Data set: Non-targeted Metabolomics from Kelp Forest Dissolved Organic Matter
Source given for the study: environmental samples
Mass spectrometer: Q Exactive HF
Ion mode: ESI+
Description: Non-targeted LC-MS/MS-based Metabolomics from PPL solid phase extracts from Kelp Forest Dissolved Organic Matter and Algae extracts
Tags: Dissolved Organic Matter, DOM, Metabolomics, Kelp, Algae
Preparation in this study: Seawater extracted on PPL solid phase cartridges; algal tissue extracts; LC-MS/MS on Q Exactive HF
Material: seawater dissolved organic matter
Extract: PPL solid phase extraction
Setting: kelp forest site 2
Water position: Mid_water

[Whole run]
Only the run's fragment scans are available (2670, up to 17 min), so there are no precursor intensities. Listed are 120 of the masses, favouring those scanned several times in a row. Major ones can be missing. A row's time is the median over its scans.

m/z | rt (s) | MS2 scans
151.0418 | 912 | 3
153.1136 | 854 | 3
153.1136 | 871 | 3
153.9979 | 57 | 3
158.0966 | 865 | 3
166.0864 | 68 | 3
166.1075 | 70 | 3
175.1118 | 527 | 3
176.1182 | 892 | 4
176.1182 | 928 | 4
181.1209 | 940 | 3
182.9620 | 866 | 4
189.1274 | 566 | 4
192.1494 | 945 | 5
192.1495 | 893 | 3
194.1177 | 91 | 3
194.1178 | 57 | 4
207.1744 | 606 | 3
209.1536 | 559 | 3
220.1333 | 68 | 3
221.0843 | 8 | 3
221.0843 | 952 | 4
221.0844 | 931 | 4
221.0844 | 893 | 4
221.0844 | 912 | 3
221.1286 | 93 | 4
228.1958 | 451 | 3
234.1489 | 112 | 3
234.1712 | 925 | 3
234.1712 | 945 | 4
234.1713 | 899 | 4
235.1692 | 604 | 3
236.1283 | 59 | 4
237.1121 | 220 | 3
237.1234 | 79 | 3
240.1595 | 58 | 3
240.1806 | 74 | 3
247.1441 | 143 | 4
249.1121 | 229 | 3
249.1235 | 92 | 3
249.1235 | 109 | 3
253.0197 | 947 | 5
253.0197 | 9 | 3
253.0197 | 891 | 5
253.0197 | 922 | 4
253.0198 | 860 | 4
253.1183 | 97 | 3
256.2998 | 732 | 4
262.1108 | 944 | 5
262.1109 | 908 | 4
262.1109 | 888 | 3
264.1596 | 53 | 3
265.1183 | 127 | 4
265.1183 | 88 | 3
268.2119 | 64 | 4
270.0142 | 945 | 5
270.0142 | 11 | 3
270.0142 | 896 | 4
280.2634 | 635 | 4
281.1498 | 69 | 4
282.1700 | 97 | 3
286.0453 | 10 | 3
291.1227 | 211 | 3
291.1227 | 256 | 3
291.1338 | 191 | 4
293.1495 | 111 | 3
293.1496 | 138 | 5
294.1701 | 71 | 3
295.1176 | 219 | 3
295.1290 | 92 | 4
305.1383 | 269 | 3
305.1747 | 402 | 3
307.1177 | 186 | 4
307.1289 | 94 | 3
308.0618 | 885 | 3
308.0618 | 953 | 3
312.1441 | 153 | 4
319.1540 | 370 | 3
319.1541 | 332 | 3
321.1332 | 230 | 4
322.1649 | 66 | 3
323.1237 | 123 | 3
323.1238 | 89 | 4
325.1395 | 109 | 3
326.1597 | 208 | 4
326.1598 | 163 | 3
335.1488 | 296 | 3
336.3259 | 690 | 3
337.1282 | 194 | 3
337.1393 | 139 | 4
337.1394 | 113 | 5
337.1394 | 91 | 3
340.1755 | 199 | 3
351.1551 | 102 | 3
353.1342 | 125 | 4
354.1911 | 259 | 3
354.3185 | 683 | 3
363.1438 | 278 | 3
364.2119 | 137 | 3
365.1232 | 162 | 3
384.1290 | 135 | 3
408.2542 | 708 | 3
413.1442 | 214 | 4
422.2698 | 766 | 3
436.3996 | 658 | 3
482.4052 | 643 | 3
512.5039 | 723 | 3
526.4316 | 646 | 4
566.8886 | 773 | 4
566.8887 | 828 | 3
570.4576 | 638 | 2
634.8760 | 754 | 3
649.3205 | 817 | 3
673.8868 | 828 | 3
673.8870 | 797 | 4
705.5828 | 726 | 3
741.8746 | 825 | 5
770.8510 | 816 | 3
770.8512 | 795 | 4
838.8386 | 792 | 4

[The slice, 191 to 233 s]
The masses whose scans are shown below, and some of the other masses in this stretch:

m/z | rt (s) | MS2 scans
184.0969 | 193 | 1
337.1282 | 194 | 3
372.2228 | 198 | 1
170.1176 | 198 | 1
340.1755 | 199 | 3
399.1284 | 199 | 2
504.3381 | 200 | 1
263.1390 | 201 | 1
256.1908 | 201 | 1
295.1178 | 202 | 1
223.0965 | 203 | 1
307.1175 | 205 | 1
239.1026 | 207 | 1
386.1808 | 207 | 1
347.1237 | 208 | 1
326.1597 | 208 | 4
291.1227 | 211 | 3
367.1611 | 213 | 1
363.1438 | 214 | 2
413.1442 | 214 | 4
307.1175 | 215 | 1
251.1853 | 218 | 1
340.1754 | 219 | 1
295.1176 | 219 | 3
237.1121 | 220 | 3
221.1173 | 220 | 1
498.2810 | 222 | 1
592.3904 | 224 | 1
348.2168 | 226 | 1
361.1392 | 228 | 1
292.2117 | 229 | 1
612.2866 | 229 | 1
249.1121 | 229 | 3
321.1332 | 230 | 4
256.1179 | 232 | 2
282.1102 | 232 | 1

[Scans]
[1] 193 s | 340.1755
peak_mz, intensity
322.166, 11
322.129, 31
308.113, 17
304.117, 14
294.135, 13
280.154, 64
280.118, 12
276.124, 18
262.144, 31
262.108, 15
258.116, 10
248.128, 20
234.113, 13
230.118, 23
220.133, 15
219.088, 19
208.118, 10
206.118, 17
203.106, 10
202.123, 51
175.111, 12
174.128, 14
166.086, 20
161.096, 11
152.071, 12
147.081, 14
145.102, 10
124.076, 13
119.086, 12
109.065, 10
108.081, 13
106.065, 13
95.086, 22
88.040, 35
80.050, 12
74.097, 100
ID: Ion C17H26NO6+, likely [M+H]+ of C17H25NO6; structure open.
Assigned peaks:
74.097: C4H12N+
80.050: C5H6N+
88.040: C3H6NO2+
95.086: C7H11+
106.065: C7H8N+
108.081: C7H10N+
109.065: C7H9O+
119.086: C9H11+
124.076: C7H10NO+
145.102: C11H13+
147.081: C10H11O+
152.071: C8H10NO2+
161.096: C11H13O+
166.086: C9H12NO2+
174.128: C12H16N+
175.111: C12H15O+
202.123: C13H16NO+
203.106: C13H15O2+
206.118: C12H16NO2+
208.118: C8H18NO5+
220.133: C13H18NO2+
230.118: C14H16NO2+
234.113: C13H16NO3+
248.128: C14H18NO3+ loss of C3H8O3
262.108: C14H16NO4+
262.144: C15H20NO3+ loss of C2H6O3
276.124: C15H18NO4+
280.118: C14H18NO5+ loss of C3H8O
294.135: C15H20NO5+ loss of C2H6O
322.166: C17H24NO5+ loss of H2O

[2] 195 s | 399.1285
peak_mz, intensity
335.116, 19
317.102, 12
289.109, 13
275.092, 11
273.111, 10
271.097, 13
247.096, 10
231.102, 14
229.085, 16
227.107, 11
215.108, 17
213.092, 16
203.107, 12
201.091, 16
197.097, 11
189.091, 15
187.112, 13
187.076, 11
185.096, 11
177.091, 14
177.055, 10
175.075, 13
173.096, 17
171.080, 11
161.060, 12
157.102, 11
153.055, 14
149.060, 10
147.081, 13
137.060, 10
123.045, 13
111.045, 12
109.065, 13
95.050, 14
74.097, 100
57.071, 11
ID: Ion C18H23O10+, likely [M+H]+ of C18H22O10; structure open.
Assigned peaks:
57.071: C4H9+
95.050: C6H7O+
109.065: C7H9O+
111.045: C6H7O2+
123.045: C7H7O2+
137.060: C8H9O2+
147.081: C10H11O+
149.060: C9H9O2+
153.055: C8H9O3+
157.102: C12H13+
161.060: C10H9O2+
171.080: C12H11O+
173.096: C12H13O+
175.075: C11H11O2+
177.055: C10H9O3+
177.091: C11H13O2+
185.096: C13H13O+
187.076: C12H11O2+
187.112: C13H15O+
189.091: C12H13O2+
197.097: C14H13O+
201.091: C13H13O2+
203.107: C13H15O2+
213.092: C14H13O2+
215.108: C14H15O2+
227.107: C15H15O2+
231.102: C14H15O3+
271.097: C16H15O4+
275.092: C15H15O5+
317.102: C17H17O6+

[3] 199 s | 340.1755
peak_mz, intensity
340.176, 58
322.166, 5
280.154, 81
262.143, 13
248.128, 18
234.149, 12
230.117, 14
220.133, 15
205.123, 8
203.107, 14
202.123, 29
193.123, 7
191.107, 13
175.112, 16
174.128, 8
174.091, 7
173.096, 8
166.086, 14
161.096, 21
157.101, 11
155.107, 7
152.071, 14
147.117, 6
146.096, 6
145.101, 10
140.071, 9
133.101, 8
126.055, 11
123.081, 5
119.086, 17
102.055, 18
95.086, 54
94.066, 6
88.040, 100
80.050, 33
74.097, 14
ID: Ion C17H26NO6+, likely [M+H]+ of C17H25NO6; structure open.
Assigned peaks:
74.097: C4H12N+
80.050: C5H6N+
88.040: C3H6NO2+
94.066: C6H8N+
95.086: C7H11+
102.055: C4H8NO2+
119.086: C9H11+
123.081: C8H11O+
126.055: C6H8NO2+
133.101: C10H13+
140.071: C7H10NO2+
145.101: C11H13+
146.096: C10H12N+
147.117: C11H15+
152.071: C8H10NO2+
155.107: C9H15O2+
157.101: C12H13+
161.096: C11H13O+
166.086: C9H12NO2+
173.096: C12H13O+
174.091: C11H12NO+
174.128: C12H16N+
175.112: C12H15O+
191.107: C12H15O2+
193.123: C12H17O2+
202.123: C13H16NO+
203.107: C13H15O2+
205.123: C13H17O2+
220.133: C13H18NO2+
230.117: C14H16NO2+
234.149: C14H20NO2+
248.128: C14H18NO3+ loss of C3H8O3
280.154: C15H22NO4+ loss of C2H4O2
322.166: C17H24NO5+ loss of H2O
340.176: C17H26NO6+ (precursor)

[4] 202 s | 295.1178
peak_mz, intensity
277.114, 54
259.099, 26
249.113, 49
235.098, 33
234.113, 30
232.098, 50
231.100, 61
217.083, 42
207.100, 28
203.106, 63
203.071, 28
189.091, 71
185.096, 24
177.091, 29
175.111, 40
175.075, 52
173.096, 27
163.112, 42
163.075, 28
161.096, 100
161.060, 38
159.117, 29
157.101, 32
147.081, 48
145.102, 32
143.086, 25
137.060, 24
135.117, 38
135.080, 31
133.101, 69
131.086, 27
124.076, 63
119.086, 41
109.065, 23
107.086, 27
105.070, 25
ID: Mass differences fit CH2O2 to 249.113, C2H4O2 to 235.098, C5H8O4 to 163.075, C6H8O6 to 119.086. Fragments with one fitting formula: 163.112 C11H15O+, 157.101 C12H13+, 145.102 C11H13+, 143.086 C11H11+, 133.101 C10H13+, 131.086 C10H11+, 124.076 C7H10NO+, 119.086 C9H11+, 109.065 C7H9O+, 107.086 C8H11+, 105.070 C8H9+.

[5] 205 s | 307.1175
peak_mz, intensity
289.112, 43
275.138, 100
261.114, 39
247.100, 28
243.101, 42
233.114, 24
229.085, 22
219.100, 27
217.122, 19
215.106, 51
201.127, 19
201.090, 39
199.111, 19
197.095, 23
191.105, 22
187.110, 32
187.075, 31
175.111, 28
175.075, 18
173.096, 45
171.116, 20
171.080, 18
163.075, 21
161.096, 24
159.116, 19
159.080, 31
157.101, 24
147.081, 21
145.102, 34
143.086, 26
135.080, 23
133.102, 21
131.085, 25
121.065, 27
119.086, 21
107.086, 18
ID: Mass differences fit CH2O2 + H2O to 243.101, C5H8O4 to 175.075, C6H8O6 to 131.085. Fragments with one fitting formula: 159.080 C11H11O+, 157.101 C12H13+, 145.102 C11H13+, 143.086 C11H11+, 133.102 C10H13+, 121.065 C8H9O+, 119.086 C9H11+, 107.086 C8H11+.

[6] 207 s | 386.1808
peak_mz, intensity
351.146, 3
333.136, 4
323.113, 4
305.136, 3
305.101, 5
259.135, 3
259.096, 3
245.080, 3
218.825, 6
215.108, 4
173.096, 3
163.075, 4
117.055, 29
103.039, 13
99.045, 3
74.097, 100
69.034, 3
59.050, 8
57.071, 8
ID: Best ion formula, uncertain: C18H28NO8+.
Assigned peaks:
57.071: C4H9+
59.050: C3H7O+
103.039: C4H7O3+
117.055: C5H9O3+
163.075: C10H11O2+
323.113: C16H19O7+

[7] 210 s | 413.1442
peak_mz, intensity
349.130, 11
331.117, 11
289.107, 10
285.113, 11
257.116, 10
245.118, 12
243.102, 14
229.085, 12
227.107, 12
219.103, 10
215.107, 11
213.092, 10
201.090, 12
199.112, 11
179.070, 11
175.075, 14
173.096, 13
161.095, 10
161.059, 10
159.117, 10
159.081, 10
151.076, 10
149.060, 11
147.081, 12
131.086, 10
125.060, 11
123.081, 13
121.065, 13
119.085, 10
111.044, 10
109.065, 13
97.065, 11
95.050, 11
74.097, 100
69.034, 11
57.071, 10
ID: Best ion formula, uncertain: C19H25O10+.
Assigned peaks:
57.071: C4H9+
69.034: C4H5O+
95.050: C6H7O+
97.065: C6H9O+
109.065: C7H9O+
111.044: C6H7O2+
119.085: C9H11+
121.065: C8H9O+
123.081: C8H11O+
125.060: C7H9O2+
131.086: C10H11+
147.081: C10H11O+
149.060: C9H9O2+
151.076: C9H11O2+
159.081: C11H11O+
159.117: C12H15+
161.059: C10H9O2+
173.096: C12H13O+
175.075: C11H11O2+
179.070: C10H11O3+
199.112: C14H15O+
213.092: C14H13O2+
215.107: C14H15O2+
219.103: C13H15O3+
227.107: C15H15O2+
243.102: C15H15O3+
245.118: C15H17O3+
285.113: C17H17O4+

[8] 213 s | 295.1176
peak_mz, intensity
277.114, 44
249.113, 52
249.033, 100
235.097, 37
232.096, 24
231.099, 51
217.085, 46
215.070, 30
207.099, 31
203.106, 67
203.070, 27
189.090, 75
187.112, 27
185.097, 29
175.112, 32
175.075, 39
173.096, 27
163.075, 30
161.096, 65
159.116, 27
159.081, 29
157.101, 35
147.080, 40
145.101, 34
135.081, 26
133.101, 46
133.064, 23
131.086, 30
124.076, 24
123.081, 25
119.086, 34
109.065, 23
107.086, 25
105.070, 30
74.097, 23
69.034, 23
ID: Ion C15H19O6+, likely [M+H]+ of C15H18O6; structure open.
Assigned peaks:
69.034: C4H5O+
105.070: C8H9+
107.086: C8H11+
109.065: C7H9O+
119.086: C9H11+
123.081: C8H11O+
131.086: C10H11+
133.064: C9H9O+
133.101: C10H13+
135.081: C9H11O+
145.101: C11H13+
147.080: C10H11O+
157.101: C12H13+
159.081: C11H11O+
159.116: C12H15+
161.096: C11H13O+
173.096: C12H13O+
175.075: C11H11O2+
175.112: C12H15O+
185.097: C13H13O+
187.112: C13H15O+
215.070: C13H11O3+
235.097: C13H15O4+ loss of C2H4O2
249.113: C14H17O4+ loss of CH2O2

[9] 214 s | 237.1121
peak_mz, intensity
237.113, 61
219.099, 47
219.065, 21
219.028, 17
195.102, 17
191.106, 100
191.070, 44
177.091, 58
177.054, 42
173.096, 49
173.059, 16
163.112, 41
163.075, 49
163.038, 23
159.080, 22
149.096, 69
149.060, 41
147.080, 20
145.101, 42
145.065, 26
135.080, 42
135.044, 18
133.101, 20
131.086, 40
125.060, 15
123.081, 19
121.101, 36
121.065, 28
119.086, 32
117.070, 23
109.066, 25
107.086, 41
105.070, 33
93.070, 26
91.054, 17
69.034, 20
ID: Ion formula C13H17O4+; adduct and structure open.
Assigned peaks:
69.034: C4H5O+
91.054: C7H7+
93.070: C7H9+
105.070: C8H9+
107.086: C8H11+
109.066: C7H9O+
117.070: C9H9+
119.086: C9H11+
121.065: C8H9O+
121.101: C9H13+
123.081: C8H11O+
125.060: C7H9O2+
131.086: C10H11+
133.101: C10H13+
135.044: C8H7O2+
135.080: C9H11O+
145.065: C10H9O+ loss of C3H8O3
145.101: C11H13+ loss of C2H4O4
147.080: C10H11O+ loss of C3H6O3
149.060: C9H9O2+ loss of C4H8O2
149.096: C10H13O+ loss of C3H4O3
159.080: C11H11O+ loss of C2H6O3
163.075: C10H11O2+ loss of C3H6O2
163.112: C11H15O+ loss of C2H2O3
173.059: C11H9O2+
173.096: C12H13O+ loss of CH2O2 + H2O
177.054: C10H9O3+ loss of C3H8O
177.091: C11H13O2+ loss of C2H4O2
195.102: C11H15O3+ loss of C2H2O
237.113: C13H17O4+ (precursor)

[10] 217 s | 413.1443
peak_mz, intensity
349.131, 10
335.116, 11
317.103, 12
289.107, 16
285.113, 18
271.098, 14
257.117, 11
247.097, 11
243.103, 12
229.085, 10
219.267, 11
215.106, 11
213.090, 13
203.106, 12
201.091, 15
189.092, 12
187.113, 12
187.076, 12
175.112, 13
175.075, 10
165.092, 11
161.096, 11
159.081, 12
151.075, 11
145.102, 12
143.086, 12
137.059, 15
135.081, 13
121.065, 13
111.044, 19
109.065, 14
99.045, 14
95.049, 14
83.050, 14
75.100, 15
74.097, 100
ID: Best ion formula, uncertain: C19H25O10+.
Assigned peaks:
83.050: C5H7O+
95.049: C6H7O+
99.045: C5H7O2+
109.065: C7H9O+
111.044: C6H7O2+
121.065: C8H9O+
135.081: C9H11O+
137.059: C8H9O2+
143.086: C11H11+
145.102: C11H13+
151.075: C9H11O2+
159.081: C11H11O+
161.096: C11H13O+
165.092: C10H13O2+
175.075: C11H11O2+
175.112: C12H15O+
187.076: C12H11O2+
187.113: C13H15O+
189.092: C12H13O2+
201.091: C13H13O2+
203.106: C13H15O2+
215.106: C14H15O2+
247.097: C14H15O4+
257.117: C16H17O3+
271.098: C16H15O4+
285.113: C17H17O4+
317.103: C17H17O6+

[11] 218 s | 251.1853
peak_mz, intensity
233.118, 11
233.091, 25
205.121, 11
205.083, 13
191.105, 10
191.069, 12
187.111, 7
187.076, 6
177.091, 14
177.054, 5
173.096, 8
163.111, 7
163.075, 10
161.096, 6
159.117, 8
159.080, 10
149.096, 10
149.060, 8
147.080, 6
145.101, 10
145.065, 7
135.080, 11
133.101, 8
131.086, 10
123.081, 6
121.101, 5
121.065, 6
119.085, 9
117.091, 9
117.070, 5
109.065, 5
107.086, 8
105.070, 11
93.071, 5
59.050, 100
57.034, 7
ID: Best ion formula, uncertain: C12H27O5+.
Assigned peaks:
57.034: C3H5O+
59.050: C3H7O+
93.071: C7H9+
105.070: C8H9+
107.086: C8H11+
109.065: C7H9O+
117.070: C9H9+
117.091: C6H13O2+
119.085: C9H11+
121.065: C8H9O+
121.101: C9H13+
123.081: C8H11O+
131.086: C10H11+
133.101: C10H13+
135.080: C9H11O+
149.096: C10H13O+
163.111: C11H15O+
Chance of each structure for C12H26O5 [M+H]+:
Tetrapropylene glycol, CC(O)COC(C)COC(C)COC(C)CO, p=0.29
CC(O)COC(C)COCC(C)OCC(C)O, p=0.04
other, p=0.67

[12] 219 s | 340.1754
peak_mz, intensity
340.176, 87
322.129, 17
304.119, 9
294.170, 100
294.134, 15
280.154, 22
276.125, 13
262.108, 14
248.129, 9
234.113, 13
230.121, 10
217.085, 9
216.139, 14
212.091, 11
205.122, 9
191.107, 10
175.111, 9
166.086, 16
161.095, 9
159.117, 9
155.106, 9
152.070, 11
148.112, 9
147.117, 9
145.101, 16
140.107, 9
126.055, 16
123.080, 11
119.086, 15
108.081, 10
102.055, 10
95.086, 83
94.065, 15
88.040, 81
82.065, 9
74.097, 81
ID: Ion C17H26NO6+, likely [M+H]+ of C17H25NO6; structure open. Class: Carboxylic acids and derivatives.
Assigned peaks:
74.097: C4H12N+
82.065: C5H8N+
88.040: C3H6NO2+
94.065: C6H8N+
95.086: C7H11+
102.055: C4H8NO2+
108.081: C7H10N+
119.086: C9H11+
123.080: C8H11O+
126.055: C6H8NO2+
140.107: C8H14NO+
145.101: C11H13+
147.117: C11H15+
148.112: C10H14N+
152.070: C8H10NO2+
155.106: C9H15O2+
159.117: C12H15+
166.086: C9H12NO2+
175.111: C12H15O+
191.107: C12H15O2+
216.139: C14H18NO+
234.113: C13H16NO3+
248.129: C14H18NO3+ loss of C3H8O3
262.108: C14H16NO4+
276.125: C15H18NO4+
294.134: C15H20NO5+ loss of C2H6O
340.176: C17H26NO6+ (precursor)

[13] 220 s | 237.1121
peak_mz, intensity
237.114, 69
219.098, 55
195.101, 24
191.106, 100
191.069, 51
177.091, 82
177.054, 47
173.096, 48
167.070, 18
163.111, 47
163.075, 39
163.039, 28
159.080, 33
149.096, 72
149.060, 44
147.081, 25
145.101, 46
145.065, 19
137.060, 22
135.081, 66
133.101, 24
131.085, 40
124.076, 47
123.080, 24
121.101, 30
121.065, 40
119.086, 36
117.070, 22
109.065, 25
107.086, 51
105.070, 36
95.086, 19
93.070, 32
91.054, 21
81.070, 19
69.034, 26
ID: Mass differences fit CH2O2 to 191.106, C2H4O2 to 177.091, CH2O2 + H2O to 173.096, C5H8O4 to 105.070. Fragments with one fitting formula: 149.096 C10H13O+, 145.101 C11H13+, 145.065 C10H9O+, 135.081 C9H11O+, 131.085 C10H11+, 123.080 C8H11O+, 121.101 C9H13+, 121.065 C8H9O+, 119.086 C9H11+, 117.070 C9H9+, 109.065 C7H9O+, 107.086 C8H11+, 105.070 C8H9+, 95.086 C7H11+, 93.070 C7H9+, 91.054 C7H7+, 81.070 C6H9+, 69.034 C4H5O+. Possible markers: 91.054 (benzyl or tropylium).

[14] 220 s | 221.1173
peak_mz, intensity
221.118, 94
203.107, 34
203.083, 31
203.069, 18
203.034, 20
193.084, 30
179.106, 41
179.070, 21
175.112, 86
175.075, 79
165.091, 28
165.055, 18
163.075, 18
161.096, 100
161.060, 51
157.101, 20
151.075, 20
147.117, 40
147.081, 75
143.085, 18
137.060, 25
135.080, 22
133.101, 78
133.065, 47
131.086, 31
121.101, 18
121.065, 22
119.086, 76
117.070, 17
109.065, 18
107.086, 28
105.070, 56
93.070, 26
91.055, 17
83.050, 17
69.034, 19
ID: Ion C13H17O3+, likely [M+H]+ of C13H16O3; structure open.
Assigned peaks:
69.034: C4H5O+
83.050: C5H7O+
91.055: C7H7+
93.070: C7H9+
105.070: C8H9+
107.086: C8H11+
109.065: C7H9O+
117.070: C9H9+
119.086: C9H11+
121.065: C8H9O+
121.101: C9H13+
131.086: C10H11+ loss of C3H6O3
133.065: C9H9O+ loss of C4H8O2
133.101: C10H13+ loss of C3H4O3
135.080: C9H11O+ loss of C4H6O2
137.060: C8H9O2+ loss of C5H8O
143.085: C11H11+ loss of C2H6O3
147.081: C10H11O+ loss of C3H6O2
147.117: C11H15+ loss of C2H2O3
151.075: C9H11O2+ loss of C4H6O
157.101: C12H13+ loss of CH2O2 + H2O
161.060: C10H9O2+ loss of C3H8O
161.096: C11H13O+ loss of C2H4O2
165.055: C9H9O3+ loss of C4H8
165.091: C10H13O2+ loss of C3H4O
175.075: C11H11O2+ loss of C2H6O
175.112: C12H15O+ loss of CH2O2
179.070: C10H11O3+ loss of C3H6
203.107: C13H15O2+ loss of H2O
221.118: C13H17O3+ (precursor)

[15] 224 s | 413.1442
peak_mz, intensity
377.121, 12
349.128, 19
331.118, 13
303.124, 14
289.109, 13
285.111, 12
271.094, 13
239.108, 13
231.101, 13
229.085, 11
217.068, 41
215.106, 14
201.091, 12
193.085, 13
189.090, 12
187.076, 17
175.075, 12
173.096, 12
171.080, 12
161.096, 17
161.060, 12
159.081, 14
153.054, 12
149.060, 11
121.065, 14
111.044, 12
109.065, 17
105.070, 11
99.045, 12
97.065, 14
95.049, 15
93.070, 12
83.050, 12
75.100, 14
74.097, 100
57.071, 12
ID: Best ion formula, uncertain: C19H25O10+.
Assigned peaks:
57.071: C4H9+
83.050: C5H7O+
93.070: C7H9+
95.049: C6H7O+
97.065: C6H9O+
99.045: C5H7O2+
105.070: C8H9+
109.065: C7H9O+
111.044: C6H7O2+
121.065: C8H9O+
149.060: C9H9O2+
153.054: C8H9O3+
159.081: C11H11O+
161.060: C10H9O2+
161.096: C11H13O+
171.080: C12H11O+
173.096: C12H13O+
175.075: C11H11O2+
187.076: C12H11O2+
201.091: C13H13O2+
215.106: C14H15O2+
239.108: C16H15O2+
289.109: C16H17O5+
303.124: C17H19O5+

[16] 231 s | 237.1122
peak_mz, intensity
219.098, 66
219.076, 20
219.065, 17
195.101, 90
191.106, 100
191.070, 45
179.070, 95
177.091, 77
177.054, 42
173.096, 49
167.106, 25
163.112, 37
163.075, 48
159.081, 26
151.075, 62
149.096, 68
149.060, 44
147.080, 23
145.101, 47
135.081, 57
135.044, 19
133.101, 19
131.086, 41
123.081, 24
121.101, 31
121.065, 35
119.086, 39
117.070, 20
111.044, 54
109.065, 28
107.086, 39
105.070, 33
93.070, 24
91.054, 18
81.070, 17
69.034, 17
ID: Mass differences fit C2H2O to 195.101, CH2O2 to 191.106, C2H4O2 to 177.091, CH2O2 + H2O to 173.096. Fragments with one fitting formula: 149.096 C10H13O+, 145.101 C11H13+, 135.081 C9H11O+, 133.101 C10H13+, 131.086 C10H11+, 123.081 C8H11O+, 121.101 C9H13+, 121.065 C8H9O+, 119.086 C9H11+, 111.044 C6H7O2+, 109.065 C7H9O+, 107.086 C8H11+, 105.070 C8H9+, 93.070 C7H9+, 91.054 C7H7+, 81.070 C6H9+, 69.034 C4H5O+. Possible markers: 91.054 (benzyl or tropylium).

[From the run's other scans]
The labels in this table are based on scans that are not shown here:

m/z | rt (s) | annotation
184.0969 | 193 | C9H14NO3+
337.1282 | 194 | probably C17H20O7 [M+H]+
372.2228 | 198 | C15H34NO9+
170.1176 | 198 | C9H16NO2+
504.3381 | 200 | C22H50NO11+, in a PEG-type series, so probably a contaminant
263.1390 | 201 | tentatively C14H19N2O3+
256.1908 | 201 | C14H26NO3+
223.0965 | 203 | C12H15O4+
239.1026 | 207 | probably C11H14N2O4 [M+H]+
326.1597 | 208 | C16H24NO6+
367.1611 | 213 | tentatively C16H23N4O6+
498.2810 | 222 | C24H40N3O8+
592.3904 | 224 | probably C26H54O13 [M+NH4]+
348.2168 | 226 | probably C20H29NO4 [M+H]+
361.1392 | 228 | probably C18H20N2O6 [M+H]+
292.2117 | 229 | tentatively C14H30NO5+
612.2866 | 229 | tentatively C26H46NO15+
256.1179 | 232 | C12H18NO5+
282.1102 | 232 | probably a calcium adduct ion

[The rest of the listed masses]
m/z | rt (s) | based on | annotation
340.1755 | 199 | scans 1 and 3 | probably C17H25NO6 [M+H]+
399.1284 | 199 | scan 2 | probably C18H22O10 [M+H]+
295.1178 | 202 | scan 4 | unknown
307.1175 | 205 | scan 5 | unknown
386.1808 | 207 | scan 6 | tentatively C18H28NO8+
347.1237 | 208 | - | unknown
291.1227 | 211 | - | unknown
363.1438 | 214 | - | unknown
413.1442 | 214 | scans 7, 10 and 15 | tentatively C19H25O10+
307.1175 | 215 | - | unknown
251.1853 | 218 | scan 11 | tentatively C12H27O5+
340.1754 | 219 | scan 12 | probably C17H25NO6 [M+H]+
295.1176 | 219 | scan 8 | probably C15H18O6 [M+H]+
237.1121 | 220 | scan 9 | C13H17O4+
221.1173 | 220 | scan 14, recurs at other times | probably C13H16O3 [M+H]+ (perhaps background, or a peak's tail)
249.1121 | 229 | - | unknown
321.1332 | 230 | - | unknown